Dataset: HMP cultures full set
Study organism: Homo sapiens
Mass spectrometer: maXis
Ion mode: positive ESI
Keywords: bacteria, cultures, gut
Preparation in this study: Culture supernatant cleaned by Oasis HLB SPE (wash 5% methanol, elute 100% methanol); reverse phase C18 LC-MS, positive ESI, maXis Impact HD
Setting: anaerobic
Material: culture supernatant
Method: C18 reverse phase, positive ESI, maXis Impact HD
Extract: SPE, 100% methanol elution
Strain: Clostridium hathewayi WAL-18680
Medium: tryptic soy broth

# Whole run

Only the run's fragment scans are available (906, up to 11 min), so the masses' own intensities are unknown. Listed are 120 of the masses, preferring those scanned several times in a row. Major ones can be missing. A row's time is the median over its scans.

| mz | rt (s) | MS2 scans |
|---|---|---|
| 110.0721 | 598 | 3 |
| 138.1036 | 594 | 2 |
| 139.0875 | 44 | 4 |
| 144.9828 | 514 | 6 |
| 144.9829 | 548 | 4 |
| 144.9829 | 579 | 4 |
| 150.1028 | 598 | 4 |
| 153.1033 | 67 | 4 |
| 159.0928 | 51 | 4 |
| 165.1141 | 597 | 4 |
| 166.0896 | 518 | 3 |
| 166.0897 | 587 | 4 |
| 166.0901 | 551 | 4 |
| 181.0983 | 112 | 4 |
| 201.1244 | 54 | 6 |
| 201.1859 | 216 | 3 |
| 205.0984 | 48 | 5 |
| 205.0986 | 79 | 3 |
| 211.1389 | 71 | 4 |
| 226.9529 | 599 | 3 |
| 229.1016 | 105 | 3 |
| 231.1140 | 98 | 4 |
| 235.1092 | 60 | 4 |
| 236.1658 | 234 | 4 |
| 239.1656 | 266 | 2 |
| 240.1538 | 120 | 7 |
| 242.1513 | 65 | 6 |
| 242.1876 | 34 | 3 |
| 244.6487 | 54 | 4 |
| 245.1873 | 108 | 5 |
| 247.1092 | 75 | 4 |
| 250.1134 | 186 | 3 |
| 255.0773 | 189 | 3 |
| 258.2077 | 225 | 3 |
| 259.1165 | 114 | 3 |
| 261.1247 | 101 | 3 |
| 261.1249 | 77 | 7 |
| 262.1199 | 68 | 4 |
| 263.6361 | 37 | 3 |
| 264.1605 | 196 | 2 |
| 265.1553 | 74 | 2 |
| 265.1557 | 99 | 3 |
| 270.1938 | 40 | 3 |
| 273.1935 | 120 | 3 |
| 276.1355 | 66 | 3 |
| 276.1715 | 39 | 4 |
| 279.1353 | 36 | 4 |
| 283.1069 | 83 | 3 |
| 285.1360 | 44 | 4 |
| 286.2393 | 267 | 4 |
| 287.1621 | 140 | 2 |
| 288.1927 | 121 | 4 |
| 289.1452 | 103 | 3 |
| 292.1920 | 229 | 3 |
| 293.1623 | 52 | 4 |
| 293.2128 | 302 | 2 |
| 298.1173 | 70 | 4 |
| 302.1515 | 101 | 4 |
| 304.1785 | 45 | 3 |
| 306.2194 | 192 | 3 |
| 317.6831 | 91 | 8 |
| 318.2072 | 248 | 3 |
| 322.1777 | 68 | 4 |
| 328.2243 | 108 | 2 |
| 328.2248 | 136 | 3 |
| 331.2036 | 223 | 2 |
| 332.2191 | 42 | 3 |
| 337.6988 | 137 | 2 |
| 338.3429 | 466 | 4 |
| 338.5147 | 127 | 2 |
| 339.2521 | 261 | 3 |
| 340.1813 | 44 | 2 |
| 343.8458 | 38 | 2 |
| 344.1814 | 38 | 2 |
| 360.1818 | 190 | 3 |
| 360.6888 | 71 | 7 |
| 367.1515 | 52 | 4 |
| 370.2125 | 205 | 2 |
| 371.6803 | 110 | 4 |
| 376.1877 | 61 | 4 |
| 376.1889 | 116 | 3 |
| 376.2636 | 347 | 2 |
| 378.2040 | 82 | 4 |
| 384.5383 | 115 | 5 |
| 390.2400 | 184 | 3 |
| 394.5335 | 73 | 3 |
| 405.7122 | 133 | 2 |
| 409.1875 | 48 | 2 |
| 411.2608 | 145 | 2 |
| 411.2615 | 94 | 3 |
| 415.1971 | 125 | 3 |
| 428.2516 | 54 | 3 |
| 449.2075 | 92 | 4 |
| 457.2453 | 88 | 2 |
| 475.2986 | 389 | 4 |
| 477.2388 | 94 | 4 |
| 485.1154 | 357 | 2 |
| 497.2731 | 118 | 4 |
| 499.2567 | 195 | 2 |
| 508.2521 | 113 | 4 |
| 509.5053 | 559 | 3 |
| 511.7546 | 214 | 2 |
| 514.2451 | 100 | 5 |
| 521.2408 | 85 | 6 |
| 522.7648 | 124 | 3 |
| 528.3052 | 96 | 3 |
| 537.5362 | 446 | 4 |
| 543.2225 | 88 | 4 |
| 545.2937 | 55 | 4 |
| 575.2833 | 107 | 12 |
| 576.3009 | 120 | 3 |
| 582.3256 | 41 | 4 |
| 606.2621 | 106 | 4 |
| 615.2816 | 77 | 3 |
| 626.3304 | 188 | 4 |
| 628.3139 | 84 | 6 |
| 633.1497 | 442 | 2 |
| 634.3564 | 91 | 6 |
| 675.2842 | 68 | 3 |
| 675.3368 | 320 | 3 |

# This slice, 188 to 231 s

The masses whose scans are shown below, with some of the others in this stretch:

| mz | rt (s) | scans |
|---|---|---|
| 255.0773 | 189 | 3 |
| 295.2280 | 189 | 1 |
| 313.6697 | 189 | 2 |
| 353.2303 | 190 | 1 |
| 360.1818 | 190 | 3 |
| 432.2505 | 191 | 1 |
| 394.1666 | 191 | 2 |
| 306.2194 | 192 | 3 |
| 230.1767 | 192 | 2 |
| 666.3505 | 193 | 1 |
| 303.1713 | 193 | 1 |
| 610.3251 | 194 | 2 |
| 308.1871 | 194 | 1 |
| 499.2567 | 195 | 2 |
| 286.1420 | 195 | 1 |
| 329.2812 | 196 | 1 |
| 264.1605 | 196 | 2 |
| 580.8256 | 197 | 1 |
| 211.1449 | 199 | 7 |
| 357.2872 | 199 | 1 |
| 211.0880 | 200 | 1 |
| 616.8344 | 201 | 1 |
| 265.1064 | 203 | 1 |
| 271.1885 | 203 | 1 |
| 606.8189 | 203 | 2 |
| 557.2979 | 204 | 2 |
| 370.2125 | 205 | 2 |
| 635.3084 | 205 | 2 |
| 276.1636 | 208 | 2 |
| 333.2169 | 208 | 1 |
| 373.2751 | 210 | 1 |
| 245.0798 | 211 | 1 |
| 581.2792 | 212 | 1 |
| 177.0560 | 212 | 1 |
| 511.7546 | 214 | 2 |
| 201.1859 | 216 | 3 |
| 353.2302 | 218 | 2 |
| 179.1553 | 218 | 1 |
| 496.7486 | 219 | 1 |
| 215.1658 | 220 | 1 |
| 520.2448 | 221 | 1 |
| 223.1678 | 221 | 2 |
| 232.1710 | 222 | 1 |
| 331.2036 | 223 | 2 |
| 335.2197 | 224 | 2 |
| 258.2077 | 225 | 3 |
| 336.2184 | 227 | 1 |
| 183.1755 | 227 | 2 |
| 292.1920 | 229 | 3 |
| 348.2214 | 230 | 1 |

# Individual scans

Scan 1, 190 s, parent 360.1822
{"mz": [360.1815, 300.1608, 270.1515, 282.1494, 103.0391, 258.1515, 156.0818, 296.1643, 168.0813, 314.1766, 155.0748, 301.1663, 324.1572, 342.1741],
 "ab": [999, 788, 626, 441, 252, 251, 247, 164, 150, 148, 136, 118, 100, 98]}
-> Ion C20H26NO5+, likely [M+H]+ of C20H25NO5; structure open.
Peaks: 103.0391 = C4H7O3+; 156.0818 = C11H10N+; 168.0813 = C12H10N+; 258.1515 = C16H20NO2+; 270.1515 = C17H20NO2+ (C3H6O3 lost); 282.1494 = C18H20NO2+ (C2H6O3 lost); 296.1643 = C16H24O5+•; 300.1608 = C18H22NO3+ (C2H4O2 lost); 314.1766 = C19H24NO3+ (CH2O2 lost)

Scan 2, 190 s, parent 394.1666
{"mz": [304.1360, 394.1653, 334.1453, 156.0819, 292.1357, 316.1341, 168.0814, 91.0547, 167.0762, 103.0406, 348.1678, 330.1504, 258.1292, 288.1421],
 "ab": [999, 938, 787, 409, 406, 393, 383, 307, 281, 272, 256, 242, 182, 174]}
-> Best ion formula, uncertain: C23H24NO5+.
Peaks: 91.0547 = C7H7+; 156.0819 = C11H10N+; 168.0814 = C12H10N+; 258.1292 = C19H16N+; 292.1357 = C19H18NO2+; 304.1360 = C20H18NO2+ (C3H6O3 lost); 316.1341 = C21H18NO2+ (C2H6O3 lost); 330.1504 = C22H20NO2+ (CH2O2 + H2O lost); 334.1453 = C21H20NO3+ (C2H4O2 lost); 394.1653 = C23H24NO5+ (precursor)

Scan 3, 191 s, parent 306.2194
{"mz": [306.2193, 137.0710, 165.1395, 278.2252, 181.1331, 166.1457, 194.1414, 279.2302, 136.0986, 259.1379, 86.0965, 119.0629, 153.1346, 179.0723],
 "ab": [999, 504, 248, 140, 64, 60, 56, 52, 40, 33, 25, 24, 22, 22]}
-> Losses from the precursor: CO to 278.2252. Fragments with one fitting formula: 165.1395 C10H17N2+. Formula candidates: C17H28N3O2+, score 0.24.

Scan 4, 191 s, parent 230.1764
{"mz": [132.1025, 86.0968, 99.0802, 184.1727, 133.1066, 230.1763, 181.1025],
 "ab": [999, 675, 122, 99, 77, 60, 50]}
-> Ion C12H24NO3+, likely [M+H]+ of C12H23NO3; structure open.
Peaks: 86.0968 = C5H12N+; 99.0802 = C6H11O+; 132.1025 = C6H14NO2+ (C6H10O lost); 230.1763 = C12H24NO3+ (precursor)

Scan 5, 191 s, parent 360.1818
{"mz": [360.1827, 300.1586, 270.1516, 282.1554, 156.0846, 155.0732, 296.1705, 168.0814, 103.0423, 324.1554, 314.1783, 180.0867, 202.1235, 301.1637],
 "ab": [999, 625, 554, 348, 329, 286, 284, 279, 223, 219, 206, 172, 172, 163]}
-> Ion C20H26NO5+, likely [M+H]+ of C20H25NO5; structure open.

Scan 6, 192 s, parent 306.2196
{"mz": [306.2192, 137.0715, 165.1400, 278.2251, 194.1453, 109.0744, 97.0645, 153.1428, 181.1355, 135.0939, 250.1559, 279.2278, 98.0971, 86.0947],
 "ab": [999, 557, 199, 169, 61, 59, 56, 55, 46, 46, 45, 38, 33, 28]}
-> Losses from the precursor: CO to 278.2251. Fragments with one fitting formula: 165.1400 C10H17N2+, 98.0971 C6H12N+. Formula candidates: C17H28N3O2+, score 0.14.

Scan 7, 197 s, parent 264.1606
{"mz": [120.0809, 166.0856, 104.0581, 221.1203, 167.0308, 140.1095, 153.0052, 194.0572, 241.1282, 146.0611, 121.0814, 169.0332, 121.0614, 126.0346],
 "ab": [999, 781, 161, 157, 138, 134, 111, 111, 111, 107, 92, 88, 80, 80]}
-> [M+H]+ of C15H21NO3; best candidate, uncertain: Phe-C6:0, CCCCCC(=O)NC(Cc1ccccc1)C(=O)O.

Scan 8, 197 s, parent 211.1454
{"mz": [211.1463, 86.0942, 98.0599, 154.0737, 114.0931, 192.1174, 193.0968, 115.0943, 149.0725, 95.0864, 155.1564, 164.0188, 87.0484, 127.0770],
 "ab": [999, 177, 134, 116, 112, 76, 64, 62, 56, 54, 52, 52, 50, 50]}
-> Ion C11H19N2O2+, likely [M+H]+ of C11H18N2O2; structure open.

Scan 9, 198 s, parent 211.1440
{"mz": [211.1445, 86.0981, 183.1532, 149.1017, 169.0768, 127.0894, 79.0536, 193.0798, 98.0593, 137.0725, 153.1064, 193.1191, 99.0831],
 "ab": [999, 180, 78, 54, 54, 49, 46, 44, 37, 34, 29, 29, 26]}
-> Composition C11H19N2O2+; not identified further. A better scan would help confirm this.

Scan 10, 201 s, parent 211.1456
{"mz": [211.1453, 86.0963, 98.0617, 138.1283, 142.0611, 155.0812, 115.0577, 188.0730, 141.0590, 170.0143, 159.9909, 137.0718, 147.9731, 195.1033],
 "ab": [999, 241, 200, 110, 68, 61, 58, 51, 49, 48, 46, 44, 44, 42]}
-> Best ion formula, uncertain: C11H19N2O2+.

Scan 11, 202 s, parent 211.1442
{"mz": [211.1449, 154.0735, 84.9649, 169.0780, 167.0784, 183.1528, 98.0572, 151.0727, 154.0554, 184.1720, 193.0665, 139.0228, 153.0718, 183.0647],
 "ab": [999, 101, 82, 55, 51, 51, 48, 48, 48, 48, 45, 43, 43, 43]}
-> Tentatively Cyclo(proline-leucine), CC(C)CC1NC(=O)C2CCCN2C1=O or a related isomer (C11H18N2O2, [M+H]+).

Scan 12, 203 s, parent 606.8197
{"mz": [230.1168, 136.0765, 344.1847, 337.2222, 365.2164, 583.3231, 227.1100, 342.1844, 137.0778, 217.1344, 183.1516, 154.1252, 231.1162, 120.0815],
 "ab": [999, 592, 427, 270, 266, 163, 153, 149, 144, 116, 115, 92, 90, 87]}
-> Fragments with one fitting formula: 136.0765 C8H10NO+, 120.0815 C8H10N+.

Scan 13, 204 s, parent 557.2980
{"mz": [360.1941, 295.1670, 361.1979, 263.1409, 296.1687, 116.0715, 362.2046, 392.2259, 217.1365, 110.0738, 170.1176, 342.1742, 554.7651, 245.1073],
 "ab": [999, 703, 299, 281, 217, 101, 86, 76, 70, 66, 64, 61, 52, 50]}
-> Ion C29H41N4O7+, likely [M+H]+ of C29H40N4O7; structure open.
Peaks: 116.0715 = C5H10NO2+; 170.1176 = C9H16NO2+; 245.1073 = C17H13N2+; 263.1409 = C14H19N2O3+; 295.1670 = C15H23N2O4+; 360.1941 = C19H26N3O4+

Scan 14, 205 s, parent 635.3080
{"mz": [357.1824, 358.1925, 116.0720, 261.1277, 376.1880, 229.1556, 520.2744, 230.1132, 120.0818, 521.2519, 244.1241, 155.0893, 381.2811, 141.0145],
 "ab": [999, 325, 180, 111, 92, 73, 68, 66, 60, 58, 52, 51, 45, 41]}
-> Fragments with one fitting formula: 120.0818 C8H10N+, 116.0720 C5H10NO2+.

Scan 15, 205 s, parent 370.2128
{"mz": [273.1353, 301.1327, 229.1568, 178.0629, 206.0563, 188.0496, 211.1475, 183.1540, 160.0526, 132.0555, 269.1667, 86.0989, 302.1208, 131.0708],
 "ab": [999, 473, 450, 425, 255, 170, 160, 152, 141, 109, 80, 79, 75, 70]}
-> Fragments with one fitting formula: 132.0555 C7H6N3+.

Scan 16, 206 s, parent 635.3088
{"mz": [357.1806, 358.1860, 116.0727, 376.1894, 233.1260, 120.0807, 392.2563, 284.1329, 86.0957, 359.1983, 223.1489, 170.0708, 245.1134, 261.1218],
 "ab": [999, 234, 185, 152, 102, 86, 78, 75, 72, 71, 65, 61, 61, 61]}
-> Fragments with one fitting formula: 120.0807 C8H10N+.

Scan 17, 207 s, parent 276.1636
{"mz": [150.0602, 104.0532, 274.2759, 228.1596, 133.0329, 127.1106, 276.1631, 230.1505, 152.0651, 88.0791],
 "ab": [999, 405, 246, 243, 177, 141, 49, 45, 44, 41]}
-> Best ion formula, uncertain: C13H26NO3S+. A better scan would help confirm this. Much of the strong signal is not assigned to this ion.

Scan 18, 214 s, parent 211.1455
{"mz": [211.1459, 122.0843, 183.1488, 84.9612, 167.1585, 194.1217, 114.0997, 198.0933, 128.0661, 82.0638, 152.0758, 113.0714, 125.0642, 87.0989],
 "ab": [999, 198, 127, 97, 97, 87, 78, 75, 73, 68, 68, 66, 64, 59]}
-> Ion C11H19N2O2+, likely [M+H]+ of C11H18N2O2; structure open.

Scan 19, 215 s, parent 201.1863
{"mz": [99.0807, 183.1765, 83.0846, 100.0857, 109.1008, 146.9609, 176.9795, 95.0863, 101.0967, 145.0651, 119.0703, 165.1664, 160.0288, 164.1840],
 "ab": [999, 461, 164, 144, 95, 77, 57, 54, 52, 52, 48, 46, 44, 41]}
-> Composition C12H25O2+; not identified further.
Peaks: 95.0863 = C7H11+; 99.0807 = C6H11O+; 101.0967 = C6H13O+; 109.1008 = C8H13+

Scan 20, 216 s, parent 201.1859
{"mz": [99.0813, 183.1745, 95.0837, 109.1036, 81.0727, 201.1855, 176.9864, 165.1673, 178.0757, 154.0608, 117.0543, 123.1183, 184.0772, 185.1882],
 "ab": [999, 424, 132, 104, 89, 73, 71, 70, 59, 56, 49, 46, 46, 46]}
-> Ion C12H25O2+, likely [M+H]+ of C12H24O2; structure open.
Chance of each structure for C12H24O2 [M+H]+: 4-hydroxydodecan-2-one, CCCCCCCCC(O)CC(C)=O (14%); something else (86%)
Peaks: 99.0813 = C6H11O+; 123.1183 = C9H15+; 183.1745 = C12H23O+ (H2O lost); 201.1855 = C12H25O2+ (precursor)

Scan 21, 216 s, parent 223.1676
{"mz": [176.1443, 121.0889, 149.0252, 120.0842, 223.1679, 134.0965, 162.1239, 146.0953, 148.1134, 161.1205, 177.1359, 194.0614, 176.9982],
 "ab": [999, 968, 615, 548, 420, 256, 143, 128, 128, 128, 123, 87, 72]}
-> Composition C12H24NaO2+; not identified further. This ion alone may not settle the call. Much of the strong signal is not assigned to this ion.

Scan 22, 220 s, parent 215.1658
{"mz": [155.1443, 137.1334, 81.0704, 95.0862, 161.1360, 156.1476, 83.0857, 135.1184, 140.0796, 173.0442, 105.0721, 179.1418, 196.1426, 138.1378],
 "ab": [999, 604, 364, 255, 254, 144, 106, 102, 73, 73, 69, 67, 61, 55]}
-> Best ion formula, uncertain: C12H23O3+. This spectrum alone may not be enough to confirm it.
Peaks: 81.0704 = C6H9+; 83.0857 = C6H11+; 95.0862 = C7H11+; 135.1184 = C10H15+; 137.1334 = C10H17+ (C2H6O3 lost); 155.1443 = C10H19O+ (C2H4O2 lost)

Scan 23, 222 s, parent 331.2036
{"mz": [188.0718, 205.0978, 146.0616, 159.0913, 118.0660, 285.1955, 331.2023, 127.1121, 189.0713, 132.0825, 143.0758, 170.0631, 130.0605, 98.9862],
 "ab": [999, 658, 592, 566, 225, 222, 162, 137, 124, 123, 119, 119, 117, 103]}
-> [M+H]+ of C19H26N2O3; probably Trp-C8:0, CCCCCCCC(=O)NC(Cc1c[nH]c2ccccc12)C(=O)O or a near isomer. A better scan would help confirm this.
Chance of each structure for C19H26N2O3 [M+H]+: Trp-C8:0, CCCCCCCC(=O)NC(Cc1c[nH]c2ccccc12)C(=O)O (19%); 3-(1H-indol-3-yl)-2-(2-propylpentanoylamino)propanoic acid, CCCC(CCC)C(=O)NC(Cc1c[nH]c2ccccc12)C(=O)O (4%); something else (77%)
Peaks: 118.0660 = C8H8N+; 127.1121 = C8H15O+; 146.0616 = C9H8NO+; 188.0718 = C11H10NO2+; 205.0978 = C11H13N2O2+; 331.2023 = C19H27N2O3+ (precursor)

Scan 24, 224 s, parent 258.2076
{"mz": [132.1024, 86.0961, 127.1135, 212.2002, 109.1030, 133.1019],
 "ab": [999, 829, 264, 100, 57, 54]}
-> Ion C14H28NO3+, likely [M+H]+ of C14H27NO3; structure open. A better scan would help confirm this.
Peaks: 86.0961 = C5H12N+; 132.1024 = C6H14NO2+; 133.1019 = C10H13+

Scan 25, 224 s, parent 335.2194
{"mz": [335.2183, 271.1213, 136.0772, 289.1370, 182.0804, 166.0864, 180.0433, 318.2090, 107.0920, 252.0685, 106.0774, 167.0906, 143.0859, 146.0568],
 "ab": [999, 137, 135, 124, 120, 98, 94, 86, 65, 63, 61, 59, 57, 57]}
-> No annotation.

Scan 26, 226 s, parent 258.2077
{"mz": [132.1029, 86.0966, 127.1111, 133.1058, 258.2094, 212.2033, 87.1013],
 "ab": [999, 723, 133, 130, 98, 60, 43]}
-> Ion C14H28NO3+, likely [M+H]+ of C14H27NO3; structure open. Class: Carboxylic acids and derivatives.
Chance of each structure for C14H27NO3 [M+H]+: Leu-C8:0, CCCCCCCC(=O)NC(CC(C)C)C(=O)O (14%); 3-methyl-2-(octanoylamino)pentanoic acid, CCCCCCCC(=O)NC(C(=O)O)C(C)CC (in silico) (6%); something else (80%)
Peaks: 86.0966 = C5H12N+; 132.1029 = C6H14NO2+; 258.2094 = C14H28NO3+ (precursor)

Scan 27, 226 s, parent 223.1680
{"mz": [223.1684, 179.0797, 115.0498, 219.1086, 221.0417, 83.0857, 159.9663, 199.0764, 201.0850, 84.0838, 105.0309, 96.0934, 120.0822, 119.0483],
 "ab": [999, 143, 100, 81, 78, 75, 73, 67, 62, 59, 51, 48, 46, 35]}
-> Fragments with one fitting formula: 83.0857 C6H11+.

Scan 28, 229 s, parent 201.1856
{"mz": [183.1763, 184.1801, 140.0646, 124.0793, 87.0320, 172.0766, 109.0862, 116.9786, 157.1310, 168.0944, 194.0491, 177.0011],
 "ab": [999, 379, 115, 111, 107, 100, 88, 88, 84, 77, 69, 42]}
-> Best ion formula, uncertain: C12H25O2+.

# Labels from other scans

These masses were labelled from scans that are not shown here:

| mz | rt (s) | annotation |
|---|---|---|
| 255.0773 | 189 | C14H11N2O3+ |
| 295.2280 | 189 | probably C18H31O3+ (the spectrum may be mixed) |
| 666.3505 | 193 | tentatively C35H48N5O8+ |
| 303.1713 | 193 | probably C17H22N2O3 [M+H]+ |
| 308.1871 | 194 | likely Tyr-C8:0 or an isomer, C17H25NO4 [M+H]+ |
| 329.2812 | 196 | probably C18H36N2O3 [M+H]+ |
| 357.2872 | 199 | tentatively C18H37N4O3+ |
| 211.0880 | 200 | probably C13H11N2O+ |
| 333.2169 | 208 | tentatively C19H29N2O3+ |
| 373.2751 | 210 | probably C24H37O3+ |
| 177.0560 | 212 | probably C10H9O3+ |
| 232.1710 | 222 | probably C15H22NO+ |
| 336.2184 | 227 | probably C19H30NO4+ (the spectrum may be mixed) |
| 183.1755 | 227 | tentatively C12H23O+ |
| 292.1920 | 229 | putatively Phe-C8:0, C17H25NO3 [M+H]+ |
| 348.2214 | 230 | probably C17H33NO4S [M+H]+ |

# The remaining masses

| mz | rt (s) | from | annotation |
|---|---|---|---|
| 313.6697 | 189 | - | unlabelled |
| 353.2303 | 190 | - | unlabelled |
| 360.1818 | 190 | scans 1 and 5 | probably C20H25NO5 [M+H]+ |
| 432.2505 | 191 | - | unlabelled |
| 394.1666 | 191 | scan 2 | tentatively C23H24NO5+ |
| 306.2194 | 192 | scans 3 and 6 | unlabelled |
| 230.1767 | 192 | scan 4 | probably C12H23NO3 [M+H]+ |
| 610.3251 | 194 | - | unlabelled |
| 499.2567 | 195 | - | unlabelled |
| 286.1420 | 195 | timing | probably [M+Na]+ of the molecule that gives 264.1605 (tentatively Phe-C6:0) |
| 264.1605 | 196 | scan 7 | tentatively Phe-C6:0, C15H21NO3 [M+H]+ |
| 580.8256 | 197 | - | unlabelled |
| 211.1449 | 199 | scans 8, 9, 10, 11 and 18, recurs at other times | tentatively Cyclo(proline-leucine) or an isomer, C11H18N2O2 [M+H]+ (perhaps background, or a peak's tail) |
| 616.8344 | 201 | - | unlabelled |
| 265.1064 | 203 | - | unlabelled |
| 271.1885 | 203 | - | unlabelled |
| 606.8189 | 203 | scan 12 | unlabelled |
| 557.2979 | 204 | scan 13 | probably C29H40N4O7 [M+H]+ |
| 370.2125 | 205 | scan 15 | unlabelled |
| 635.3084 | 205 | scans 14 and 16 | unlabelled |
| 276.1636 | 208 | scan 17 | tentatively C13H26NO3S+ (the spectrum may be mixed) |
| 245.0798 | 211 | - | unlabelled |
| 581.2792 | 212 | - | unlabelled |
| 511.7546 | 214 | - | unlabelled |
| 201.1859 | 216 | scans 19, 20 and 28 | probably C12H24O2 [M+H]+ |
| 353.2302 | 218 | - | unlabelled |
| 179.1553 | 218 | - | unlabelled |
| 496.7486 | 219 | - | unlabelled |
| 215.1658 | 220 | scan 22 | tentatively C12H23O3+ |
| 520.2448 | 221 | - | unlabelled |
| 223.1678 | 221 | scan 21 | probably C12H24NaO2+ (the spectrum may be mixed) |
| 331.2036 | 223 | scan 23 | likely Trp-C8:0 or an isomer, C19H26N2O3 [M+H]+ |
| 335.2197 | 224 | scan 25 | unlabelled |
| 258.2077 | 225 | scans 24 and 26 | probably C14H27NO3 [M+H]+ |

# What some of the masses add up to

- At 196 s, 2 masses probably come from one molecule, tentatively Phe-C6:0 (C15H21NO3): 264.1605 [M+H]+ and 286.1420 [M+Na]+.